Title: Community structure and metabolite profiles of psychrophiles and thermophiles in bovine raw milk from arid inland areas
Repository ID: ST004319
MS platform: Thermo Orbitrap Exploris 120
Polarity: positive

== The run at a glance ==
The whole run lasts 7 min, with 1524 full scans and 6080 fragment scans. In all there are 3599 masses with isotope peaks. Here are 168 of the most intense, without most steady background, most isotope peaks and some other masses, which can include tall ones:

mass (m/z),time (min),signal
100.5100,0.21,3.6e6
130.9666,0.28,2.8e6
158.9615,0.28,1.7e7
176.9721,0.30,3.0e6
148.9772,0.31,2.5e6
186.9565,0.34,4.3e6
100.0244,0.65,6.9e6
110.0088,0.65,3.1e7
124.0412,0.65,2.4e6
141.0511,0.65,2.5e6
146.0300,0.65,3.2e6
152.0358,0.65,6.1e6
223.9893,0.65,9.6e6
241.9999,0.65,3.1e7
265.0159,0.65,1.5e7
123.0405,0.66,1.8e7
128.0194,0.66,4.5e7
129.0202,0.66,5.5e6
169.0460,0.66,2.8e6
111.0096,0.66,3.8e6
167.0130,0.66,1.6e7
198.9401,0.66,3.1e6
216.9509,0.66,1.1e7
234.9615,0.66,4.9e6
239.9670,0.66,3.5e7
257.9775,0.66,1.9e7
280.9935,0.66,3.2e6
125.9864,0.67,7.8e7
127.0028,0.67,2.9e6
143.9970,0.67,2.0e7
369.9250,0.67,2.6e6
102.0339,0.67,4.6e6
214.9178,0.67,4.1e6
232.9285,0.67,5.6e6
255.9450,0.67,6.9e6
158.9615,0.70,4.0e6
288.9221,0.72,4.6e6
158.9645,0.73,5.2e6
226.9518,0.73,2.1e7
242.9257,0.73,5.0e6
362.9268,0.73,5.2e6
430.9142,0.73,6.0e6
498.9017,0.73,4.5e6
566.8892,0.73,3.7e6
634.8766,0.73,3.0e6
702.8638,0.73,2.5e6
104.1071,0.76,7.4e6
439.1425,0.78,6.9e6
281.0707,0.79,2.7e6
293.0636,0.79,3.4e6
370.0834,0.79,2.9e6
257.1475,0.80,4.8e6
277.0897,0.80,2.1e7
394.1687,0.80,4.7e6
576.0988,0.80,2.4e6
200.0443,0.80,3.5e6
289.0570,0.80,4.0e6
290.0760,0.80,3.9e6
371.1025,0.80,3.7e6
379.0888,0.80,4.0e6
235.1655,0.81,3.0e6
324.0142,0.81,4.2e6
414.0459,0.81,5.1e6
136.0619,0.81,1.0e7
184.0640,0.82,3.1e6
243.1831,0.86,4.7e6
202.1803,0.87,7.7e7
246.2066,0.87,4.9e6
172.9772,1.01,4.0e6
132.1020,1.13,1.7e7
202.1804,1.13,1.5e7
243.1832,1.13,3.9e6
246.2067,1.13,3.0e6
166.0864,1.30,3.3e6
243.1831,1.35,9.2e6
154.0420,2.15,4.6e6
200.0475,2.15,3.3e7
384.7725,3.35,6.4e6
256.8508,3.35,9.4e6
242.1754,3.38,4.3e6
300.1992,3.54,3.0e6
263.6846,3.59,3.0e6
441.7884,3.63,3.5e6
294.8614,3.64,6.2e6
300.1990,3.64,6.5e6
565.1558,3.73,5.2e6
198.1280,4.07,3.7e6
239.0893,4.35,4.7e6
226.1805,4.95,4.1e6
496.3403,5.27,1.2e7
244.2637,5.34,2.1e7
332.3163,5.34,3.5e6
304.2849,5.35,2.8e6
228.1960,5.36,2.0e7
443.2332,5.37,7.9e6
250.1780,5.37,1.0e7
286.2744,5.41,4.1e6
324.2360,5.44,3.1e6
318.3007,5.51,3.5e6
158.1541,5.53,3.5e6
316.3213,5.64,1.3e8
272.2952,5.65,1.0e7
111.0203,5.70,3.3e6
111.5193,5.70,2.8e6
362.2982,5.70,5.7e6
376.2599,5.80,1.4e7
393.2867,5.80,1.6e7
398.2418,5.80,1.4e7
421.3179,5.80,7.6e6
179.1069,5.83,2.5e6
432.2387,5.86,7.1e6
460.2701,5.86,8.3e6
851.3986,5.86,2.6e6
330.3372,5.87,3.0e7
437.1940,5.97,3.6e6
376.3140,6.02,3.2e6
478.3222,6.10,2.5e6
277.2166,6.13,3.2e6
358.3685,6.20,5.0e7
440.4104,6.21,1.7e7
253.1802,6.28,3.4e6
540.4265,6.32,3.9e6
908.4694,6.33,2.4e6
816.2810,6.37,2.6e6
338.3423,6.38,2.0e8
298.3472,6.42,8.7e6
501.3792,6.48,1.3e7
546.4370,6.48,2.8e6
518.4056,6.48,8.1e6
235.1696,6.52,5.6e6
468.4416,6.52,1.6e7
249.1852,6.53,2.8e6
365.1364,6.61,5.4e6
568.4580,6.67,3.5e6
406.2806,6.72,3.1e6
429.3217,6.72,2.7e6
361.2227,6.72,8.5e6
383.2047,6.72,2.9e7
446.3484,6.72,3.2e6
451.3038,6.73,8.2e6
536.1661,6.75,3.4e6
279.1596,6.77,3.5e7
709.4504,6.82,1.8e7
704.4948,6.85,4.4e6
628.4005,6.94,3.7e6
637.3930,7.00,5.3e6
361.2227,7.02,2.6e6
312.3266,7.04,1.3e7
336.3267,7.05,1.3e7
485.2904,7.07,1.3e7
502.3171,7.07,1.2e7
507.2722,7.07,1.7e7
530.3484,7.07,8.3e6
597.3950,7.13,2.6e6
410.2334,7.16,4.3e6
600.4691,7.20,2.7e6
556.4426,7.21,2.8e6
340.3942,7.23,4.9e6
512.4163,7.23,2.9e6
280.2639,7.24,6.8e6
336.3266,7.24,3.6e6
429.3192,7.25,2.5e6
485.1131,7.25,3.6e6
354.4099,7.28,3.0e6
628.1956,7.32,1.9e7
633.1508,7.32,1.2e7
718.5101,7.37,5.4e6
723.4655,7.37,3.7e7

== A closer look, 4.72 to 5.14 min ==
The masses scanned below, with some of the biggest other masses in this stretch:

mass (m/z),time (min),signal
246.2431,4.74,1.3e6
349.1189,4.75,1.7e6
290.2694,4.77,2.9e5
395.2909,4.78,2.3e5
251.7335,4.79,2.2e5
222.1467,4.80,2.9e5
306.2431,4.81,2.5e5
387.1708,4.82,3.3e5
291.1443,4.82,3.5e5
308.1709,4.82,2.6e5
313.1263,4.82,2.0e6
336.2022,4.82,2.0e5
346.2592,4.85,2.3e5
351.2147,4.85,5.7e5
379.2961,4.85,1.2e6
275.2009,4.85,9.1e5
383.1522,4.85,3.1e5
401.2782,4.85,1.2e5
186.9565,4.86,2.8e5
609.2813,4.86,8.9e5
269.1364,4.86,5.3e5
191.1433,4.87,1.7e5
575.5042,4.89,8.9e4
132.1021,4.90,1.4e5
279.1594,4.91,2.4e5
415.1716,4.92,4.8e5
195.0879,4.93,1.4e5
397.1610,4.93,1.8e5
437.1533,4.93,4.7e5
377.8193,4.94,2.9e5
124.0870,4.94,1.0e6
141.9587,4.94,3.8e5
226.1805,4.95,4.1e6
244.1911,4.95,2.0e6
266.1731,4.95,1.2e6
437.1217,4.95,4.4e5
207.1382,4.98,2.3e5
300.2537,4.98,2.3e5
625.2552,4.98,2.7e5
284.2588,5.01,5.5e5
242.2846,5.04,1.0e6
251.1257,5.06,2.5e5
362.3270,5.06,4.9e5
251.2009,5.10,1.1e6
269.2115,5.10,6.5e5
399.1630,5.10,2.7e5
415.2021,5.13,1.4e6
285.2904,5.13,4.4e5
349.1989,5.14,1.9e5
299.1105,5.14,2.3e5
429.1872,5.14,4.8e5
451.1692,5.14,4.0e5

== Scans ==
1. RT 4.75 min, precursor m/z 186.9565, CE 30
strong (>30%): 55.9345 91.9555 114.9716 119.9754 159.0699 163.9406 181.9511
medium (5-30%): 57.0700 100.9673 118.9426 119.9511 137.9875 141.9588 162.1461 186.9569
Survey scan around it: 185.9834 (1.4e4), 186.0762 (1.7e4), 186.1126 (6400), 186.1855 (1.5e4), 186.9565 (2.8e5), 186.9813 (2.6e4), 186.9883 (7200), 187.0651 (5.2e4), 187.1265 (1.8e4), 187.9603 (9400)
Reads as inorganic or metal-containing ion.

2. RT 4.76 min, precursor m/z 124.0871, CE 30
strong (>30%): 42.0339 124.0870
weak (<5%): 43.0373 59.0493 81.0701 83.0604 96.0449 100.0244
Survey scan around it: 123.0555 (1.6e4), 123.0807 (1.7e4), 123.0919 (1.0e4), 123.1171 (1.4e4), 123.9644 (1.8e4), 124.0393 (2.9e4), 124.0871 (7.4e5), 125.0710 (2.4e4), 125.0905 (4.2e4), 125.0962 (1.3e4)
C6H10N3+; most likely C6H9N3 as [M+H]+. No structure assigned.
Candidates for C6H9N3 [M+H]+, with the chance of each: 2,4,6-trimethyl-1,3,5-triazine, Cc1nc(C)nc(C)n1 (0.26); 3,3'-Iminobispropanenitrile, N#CCCNCCC#N (0.10); 2,5-dimethylpyrimidin-4-amine, Cc1ncc(C)c(N)n1 (0.03); not listed (0.61)
Peaks: 42.0339 C2H4N+; 83.0604 C4H7N2+; 124.0870 C6H10N3+ precursor

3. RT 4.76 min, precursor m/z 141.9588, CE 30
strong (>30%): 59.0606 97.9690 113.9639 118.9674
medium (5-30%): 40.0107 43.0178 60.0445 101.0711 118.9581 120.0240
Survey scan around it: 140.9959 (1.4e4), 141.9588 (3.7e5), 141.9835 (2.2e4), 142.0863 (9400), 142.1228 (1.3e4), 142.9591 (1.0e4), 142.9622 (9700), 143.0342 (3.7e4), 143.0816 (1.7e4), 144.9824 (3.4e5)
Reads as inorganic or metal-containing ion. A better scan would help confirm this.

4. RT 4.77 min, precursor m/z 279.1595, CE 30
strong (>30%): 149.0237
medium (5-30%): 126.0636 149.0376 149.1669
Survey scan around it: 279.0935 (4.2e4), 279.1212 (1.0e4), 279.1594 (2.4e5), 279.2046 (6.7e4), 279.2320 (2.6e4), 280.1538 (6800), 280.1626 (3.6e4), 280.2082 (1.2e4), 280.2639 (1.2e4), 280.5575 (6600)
Composition C16H23O4+; not identified further. Class: Benzene and substituted derivatives.
Candidates for C16H22O4 [M+H]+, with the chance of each: Dibutyl phthalate, CCCCOC(=O)c1ccccc1C(=O)OCCCC (0.30); Diisobutyl phthalate, CC(C)COC(=O)c1ccccc1C(=O)OCC(C)C (0.04); Octyl hydrogen phthalate, CCCCCCCCOC(=O)c1ccccc1C(=O)O (0.04); not listed (0.62)
Peaks: 149.0237 C8H5O3+

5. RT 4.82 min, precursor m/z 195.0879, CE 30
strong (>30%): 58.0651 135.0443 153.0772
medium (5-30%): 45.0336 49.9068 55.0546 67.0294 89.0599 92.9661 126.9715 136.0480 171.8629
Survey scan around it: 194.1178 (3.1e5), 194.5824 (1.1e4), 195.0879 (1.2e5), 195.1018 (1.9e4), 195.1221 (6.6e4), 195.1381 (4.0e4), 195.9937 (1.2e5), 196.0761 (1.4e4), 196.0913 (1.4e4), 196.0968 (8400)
Composition C8H11N4O2+; not identified further.
Peaks: 45.0336 C2H5O+; 55.0546 C4H7+; 58.0651 C3H8N+; 67.0294 C3H3N2+; 153.0772 C6H9N4O+

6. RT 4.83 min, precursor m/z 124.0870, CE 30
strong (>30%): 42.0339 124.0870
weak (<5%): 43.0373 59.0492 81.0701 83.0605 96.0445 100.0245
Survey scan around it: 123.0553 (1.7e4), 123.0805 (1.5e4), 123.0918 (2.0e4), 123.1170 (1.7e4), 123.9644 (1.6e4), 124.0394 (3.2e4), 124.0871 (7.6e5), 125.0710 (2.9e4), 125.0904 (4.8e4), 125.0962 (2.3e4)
Composition C6H10N3+; not identified further.
Peaks: 42.0339 C2H4N+; 83.0605 C4H7N2+; 124.0870 C6H10N3+ precursor

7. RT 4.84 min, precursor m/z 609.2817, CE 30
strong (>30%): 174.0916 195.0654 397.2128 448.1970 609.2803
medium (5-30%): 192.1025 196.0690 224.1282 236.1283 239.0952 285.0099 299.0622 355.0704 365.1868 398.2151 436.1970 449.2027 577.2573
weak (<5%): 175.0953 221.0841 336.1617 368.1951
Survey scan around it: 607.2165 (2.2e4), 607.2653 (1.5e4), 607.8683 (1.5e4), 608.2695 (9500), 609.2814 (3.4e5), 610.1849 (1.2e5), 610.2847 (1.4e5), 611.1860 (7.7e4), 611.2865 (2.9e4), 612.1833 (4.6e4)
Putatively Reserpine (C33H40N2O9, [M+H]+): C1C2CC(OC(=O)c3cc(OC)c(OC)c(OC)c3)C(OC)C(C(=O)OC)C2CC2c3[nH]c4cc(OC)ccc4c3CCN12. Class: Yohimbine alkaloids.
Peaks: 174.0916 C11H12NO+; 192.1025 C11H14NO2+; 195.0654 C10H11O4+ (*C(=O)c1cc(OC)c(OC)c(OC)c1); 224.1282 C12H18NO3+; 236.1283 C13H18NO3+; 365.1868 C22H25N2O3+; 397.2128 C23H29N2O4+; 436.1970 C22H30NO8+; 448.1970 C23H30NO8+; 609.2803 C33H41N2O9+ precursor

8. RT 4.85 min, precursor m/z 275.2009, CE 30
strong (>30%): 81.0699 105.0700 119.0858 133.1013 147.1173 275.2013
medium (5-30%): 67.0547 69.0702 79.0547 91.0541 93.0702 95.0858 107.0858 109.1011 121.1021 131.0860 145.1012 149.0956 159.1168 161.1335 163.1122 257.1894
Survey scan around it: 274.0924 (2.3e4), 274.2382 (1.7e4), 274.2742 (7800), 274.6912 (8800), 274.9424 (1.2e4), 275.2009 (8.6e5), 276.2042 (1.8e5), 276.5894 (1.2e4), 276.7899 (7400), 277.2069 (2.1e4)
Composition C18H27O2+; not identified further. Class: Fatty Acyls.
Peaks: 67.0547 C5H7+; 69.0702 C5H9+; 79.0547 C6H7+; 81.0699 C6H9+; 91.0541 C7H7+; 93.0702 C7H9+; 95.0858 C7H11+; 105.0700 C8H9+; 107.0858 C8H11+; 109.1011 C8H13+; 119.0858 C9H11+; 121.1021 C9H13+; 131.0860 C10H11+; 133.1013 C10H13+; 145.1012 C11H13+; 147.1173 C11H15+; 149.0956 C10H13O+; 159.1168 C12H15+; 161.1335 C12H17+; 163.1122 C11H15O+; 257.1894 C18H25O+; 275.2013 C18H27O2+ precursor

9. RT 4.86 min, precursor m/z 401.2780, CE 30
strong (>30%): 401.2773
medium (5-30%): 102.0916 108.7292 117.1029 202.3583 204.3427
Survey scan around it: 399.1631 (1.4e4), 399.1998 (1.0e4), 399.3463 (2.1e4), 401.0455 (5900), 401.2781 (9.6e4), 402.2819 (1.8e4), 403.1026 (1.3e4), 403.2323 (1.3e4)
Composition C22H38N2NaO3+; not identified further. Another ion of the same compound would help confirm this.

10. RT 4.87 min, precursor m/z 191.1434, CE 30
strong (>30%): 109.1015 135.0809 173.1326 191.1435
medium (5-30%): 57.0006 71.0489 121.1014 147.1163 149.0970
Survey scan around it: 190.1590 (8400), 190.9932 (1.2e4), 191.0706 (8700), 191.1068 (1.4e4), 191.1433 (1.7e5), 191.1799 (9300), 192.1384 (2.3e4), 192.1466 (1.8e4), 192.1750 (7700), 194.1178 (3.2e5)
Composition C13H19O+; not identified further.
Peaks: 71.0489 C4H7O+; 109.1015 C8H13+; 121.1014 C9H13+; 135.0809 C9H11O+; 147.1163 C11H15+; 149.0970 C10H13O+; 173.1326 C13H17+; 191.1435 C13H19O+ precursor

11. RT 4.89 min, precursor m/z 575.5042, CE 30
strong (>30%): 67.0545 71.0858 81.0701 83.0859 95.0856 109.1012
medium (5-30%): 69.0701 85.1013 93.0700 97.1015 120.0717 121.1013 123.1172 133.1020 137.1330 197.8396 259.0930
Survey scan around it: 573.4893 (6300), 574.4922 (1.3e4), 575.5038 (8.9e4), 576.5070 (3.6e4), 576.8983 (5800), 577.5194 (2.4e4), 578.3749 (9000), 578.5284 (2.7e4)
C37H67O4+; most likely C37H68O5 as [M+H-H2O]+. No structure assigned. Class: Glycerolipids.
Peaks: 67.0545 C5H7+; 69.0701 C5H9+; 71.0858 C5H11+; 81.0701 C6H9+; 83.0859 C6H11+; 85.1013 C6H13+; 93.0700 C7H9+; 95.0856 C7H11+; 97.1015 C7H13+; 109.1012 C8H13+; 121.1013 C9H13+; 123.1172 C9H15+; 133.1020 C10H13+; 137.1330 C10H17+

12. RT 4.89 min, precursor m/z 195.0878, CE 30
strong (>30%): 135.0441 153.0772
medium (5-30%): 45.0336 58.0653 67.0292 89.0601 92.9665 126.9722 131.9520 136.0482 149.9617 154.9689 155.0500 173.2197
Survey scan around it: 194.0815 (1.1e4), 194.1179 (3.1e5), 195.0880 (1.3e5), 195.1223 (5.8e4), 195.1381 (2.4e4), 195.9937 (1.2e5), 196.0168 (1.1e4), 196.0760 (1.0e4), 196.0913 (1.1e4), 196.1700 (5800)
Composition C8H11N4O2+; not identified further.
Peaks: 45.0336 C2H5O+; 58.0653 C3H8N+; 67.0292 C3H3N2+; 153.0772 C6H9N4O+

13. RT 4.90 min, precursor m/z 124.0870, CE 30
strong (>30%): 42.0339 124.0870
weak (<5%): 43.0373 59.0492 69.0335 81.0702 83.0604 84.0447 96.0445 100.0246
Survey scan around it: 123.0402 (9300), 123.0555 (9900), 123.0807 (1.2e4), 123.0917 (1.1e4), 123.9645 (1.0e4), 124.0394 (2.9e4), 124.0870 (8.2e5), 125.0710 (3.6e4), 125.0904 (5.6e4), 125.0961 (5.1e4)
C6H10N3+; most likely C6H9N3 as [M+H]+. No structure assigned.
Candidates for C6H9N3 [M+H]+, with the chance of each: 2,4,6-trimethyl-1,3,5-triazine, Cc1nc(C)nc(C)n1 (0.43); 3,3'-Iminobispropanenitrile, N#CCCNCCC#N (0.10); 2,5-dimethylpyrimidin-4-amine, Cc1ncc(C)c(N)n1 (0.03); not listed (0.44)
Peaks: 42.0339 C2H4N+; 83.0604 C4H7N2+; 124.0870 C6H10N3+ precursor

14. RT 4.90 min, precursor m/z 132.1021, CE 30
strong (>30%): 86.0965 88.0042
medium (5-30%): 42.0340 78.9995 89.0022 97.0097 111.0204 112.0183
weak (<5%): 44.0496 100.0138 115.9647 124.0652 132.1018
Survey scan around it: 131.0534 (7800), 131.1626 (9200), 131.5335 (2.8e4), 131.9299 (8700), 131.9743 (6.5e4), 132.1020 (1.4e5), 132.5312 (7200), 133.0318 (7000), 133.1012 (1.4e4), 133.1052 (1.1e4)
C6H14NO2+; most likely C6H13NO2 as [M+H]+. No structure assigned. Class: Carboxylic acids and derivatives.
Candidates for C6H13NO2 [M+H]+, with the chance of each: Leucine, CC(C)CC(N)C(=O)O (0.13); Isoleucine, CCC(C)C(N)C(=O)O (0.06); Norleucine, CCCCC(N)C(=O)O (0.04); not listed (0.77)
Peaks: 42.0340 C2H4N+; 86.0965 C5H12N+; 132.1018 C6H14NO2+ precursor

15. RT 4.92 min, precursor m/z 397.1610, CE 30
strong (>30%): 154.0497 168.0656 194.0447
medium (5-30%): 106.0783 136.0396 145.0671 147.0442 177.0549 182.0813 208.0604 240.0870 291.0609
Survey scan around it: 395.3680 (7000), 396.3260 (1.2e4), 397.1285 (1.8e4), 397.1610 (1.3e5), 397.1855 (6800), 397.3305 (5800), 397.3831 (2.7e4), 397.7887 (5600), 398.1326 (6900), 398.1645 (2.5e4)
Composition C18H25N2O8+; not identified further.
Peaks: 136.0396 C7H6NO2+; 147.0442 C9H7O2+; 154.0497 C7H8NO3+; 168.0656 C8H10NO3+; 177.0549 C10H9O3+; 182.0813 C9H12NO3+; 194.0447 C9H8NO4+; 208.0604 C10H10NO4+; 240.0870 C11H14NO5+

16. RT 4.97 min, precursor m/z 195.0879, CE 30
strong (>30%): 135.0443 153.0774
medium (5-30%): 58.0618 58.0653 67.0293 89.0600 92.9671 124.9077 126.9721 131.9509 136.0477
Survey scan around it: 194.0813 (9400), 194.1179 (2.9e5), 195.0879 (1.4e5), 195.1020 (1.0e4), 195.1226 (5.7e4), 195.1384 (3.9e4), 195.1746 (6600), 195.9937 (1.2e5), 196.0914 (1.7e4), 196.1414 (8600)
Composition C8H11N4O2+; not identified further.
Peaks: 58.0653 C3H8N+; 67.0293 C3H3N2+; 153.0774 C6H9N4O+

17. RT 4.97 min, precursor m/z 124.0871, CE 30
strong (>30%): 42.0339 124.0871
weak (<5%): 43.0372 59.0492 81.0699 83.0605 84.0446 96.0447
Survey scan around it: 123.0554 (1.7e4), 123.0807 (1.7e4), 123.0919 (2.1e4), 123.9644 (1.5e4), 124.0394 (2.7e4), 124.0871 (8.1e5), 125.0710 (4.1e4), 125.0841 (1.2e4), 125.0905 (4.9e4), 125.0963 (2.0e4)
Composition C6H10N3+; not identified further.
Peaks: 42.0339 C2H4N+; 83.0605 C4H7N2+; 124.0871 C6H10N3+ precursor

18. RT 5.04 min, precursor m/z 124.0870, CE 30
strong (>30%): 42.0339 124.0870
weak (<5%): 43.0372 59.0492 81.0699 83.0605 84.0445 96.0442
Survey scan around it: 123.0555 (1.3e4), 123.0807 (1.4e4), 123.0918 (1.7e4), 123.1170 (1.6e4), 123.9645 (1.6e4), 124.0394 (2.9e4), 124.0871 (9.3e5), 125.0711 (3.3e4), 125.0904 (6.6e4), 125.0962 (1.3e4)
Composition C6H10N3+; not identified further.
Peaks: 42.0339 C2H4N+; 83.0605 C4H7N2+; 124.0870 C6H10N3+ precursor

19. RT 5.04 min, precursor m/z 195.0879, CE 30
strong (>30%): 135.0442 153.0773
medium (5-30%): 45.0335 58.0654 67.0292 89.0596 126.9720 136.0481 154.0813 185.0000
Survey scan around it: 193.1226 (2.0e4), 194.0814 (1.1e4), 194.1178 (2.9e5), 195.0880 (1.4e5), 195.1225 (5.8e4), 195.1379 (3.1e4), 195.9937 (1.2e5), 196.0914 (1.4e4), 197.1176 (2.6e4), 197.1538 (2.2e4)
Composition C8H11N4O2+; not identified further.
Peaks: 45.0335 C2H5O+; 58.0654 C3H8N+; 67.0292 C3H3N2+; 153.0773 C6H9N4O+

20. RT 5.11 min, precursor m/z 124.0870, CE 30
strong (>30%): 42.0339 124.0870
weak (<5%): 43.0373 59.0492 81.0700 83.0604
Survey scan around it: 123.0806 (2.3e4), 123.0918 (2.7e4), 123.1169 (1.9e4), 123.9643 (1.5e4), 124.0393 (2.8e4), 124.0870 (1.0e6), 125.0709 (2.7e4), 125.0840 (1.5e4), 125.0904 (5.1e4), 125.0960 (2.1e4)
[M+H]+ of C6H9N3; best candidate, uncertain: 3,3'-Iminobispropanenitrile, N#CCCNCCC#N. Class: Organonitrogen compounds.
Candidates for C6H9N3 [M+H]+, with the chance of each: 3,3'-Iminobispropanenitrile, N#CCCNCCC#N (0.62); not listed (0.38)
Peaks: 42.0339 C2H4N+; 83.0604 C4H7N2+; 124.0870 C6H10N3+ precursor

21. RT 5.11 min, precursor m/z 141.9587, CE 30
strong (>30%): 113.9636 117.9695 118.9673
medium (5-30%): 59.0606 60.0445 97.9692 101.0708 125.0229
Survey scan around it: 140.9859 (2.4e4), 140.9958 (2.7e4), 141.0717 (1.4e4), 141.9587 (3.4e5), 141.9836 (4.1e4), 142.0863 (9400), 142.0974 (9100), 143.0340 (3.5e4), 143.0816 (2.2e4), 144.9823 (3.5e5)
Reads as inorganic or metal-containing ion.

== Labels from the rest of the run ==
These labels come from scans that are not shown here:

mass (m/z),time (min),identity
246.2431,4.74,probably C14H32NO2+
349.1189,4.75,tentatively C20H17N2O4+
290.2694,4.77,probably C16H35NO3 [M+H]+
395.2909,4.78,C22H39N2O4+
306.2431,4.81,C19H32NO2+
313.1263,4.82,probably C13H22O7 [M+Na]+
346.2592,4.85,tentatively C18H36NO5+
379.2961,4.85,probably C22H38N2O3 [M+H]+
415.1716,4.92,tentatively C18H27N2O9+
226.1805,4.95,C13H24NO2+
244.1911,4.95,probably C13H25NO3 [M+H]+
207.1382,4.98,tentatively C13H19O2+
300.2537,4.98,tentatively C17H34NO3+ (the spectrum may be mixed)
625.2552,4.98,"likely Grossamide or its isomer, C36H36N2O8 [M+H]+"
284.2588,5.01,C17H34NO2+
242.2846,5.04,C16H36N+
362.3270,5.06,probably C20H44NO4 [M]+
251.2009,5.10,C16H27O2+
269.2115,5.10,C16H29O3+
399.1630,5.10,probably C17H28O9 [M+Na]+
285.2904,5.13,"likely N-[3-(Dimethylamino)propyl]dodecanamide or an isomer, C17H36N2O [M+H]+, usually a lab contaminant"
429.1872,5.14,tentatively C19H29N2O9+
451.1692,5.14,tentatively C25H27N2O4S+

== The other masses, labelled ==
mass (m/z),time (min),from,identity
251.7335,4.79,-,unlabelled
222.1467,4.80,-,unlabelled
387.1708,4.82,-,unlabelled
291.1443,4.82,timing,probably [M+H]+ of the molecule that gives 313.1263 (C13H22O7)
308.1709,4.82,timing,probably [M+NH4]+ of the molecule that gives 313.1263 (C13H22O7)
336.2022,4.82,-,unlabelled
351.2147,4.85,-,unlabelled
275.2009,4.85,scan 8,C18H27O2+
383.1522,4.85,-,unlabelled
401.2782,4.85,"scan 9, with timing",probably [M+Na]+ of the molecule that gives 379.2961 (C22H38N2O3)
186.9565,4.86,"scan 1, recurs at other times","probably an inorganic or metal-containing ion (perhaps background, or a peak's tail)"
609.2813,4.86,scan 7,"putatively Reserpine, C33H40N2O9 [M+H]+, often an added standard"
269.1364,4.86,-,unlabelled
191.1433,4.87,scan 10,C13H19O+
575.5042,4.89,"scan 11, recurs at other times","probably C37H68O5 [M+H-H2O]+ (perhaps background, or a peak's tail)"
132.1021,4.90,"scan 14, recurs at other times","probably C6H13NO2 [M+H]+ (perhaps background, or a peak's tail)"
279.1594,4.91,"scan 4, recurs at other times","C16H23O4+ (perhaps background, or a peak's tail)"
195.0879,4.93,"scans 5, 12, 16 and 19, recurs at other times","C8H11N4O2+ (perhaps background, or a peak's tail)"
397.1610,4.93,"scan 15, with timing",probably [M+H-H2O]+ of the molecule that gives 415.1716 (tentatively C18H26N2O9)
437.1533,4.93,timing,probably [M+Na]+ of the molecule that gives 415.1716 (tentatively C18H26N2O9)
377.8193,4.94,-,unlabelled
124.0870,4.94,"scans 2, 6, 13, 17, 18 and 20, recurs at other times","tentatively 3,3'-Iminobispropanenitrile, C6H9N3 [M+H]+ (perhaps background, or a peak's tail)"
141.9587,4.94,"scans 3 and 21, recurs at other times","probably an inorganic or metal-containing ion (perhaps background, or a peak's tail)"
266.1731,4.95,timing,probably [M+Na]+ of the molecule that gives 244.1911 (C13H25NO3)
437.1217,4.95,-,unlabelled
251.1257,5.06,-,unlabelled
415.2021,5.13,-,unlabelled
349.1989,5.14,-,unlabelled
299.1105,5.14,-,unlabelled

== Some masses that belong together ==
- At 4.82 min, 3 masses probably come from one molecule, C13H22O7: 313.1263 [M+Na]+, 291.1443 [M+H]+ and 308.1709 [M+NH4]+.
- At 4.85 min, 2 masses probably come from one molecule, C22H38N2O3: 379.2961 [M+H]+ and 401.2782 [M+Na]+.
- At 4.92 min, 3 masses probably come from one molecule, C18H26N2O9: 415.1716 [M+H]+, 437.1533 [M+Na]+ and 397.1610 [M+H-H2O]+.
- At 4.95 min, 2 masses probably come from one molecule, C13H25NO3: 244.1911 [M+H]+ and 266.1731 [M+Na]+.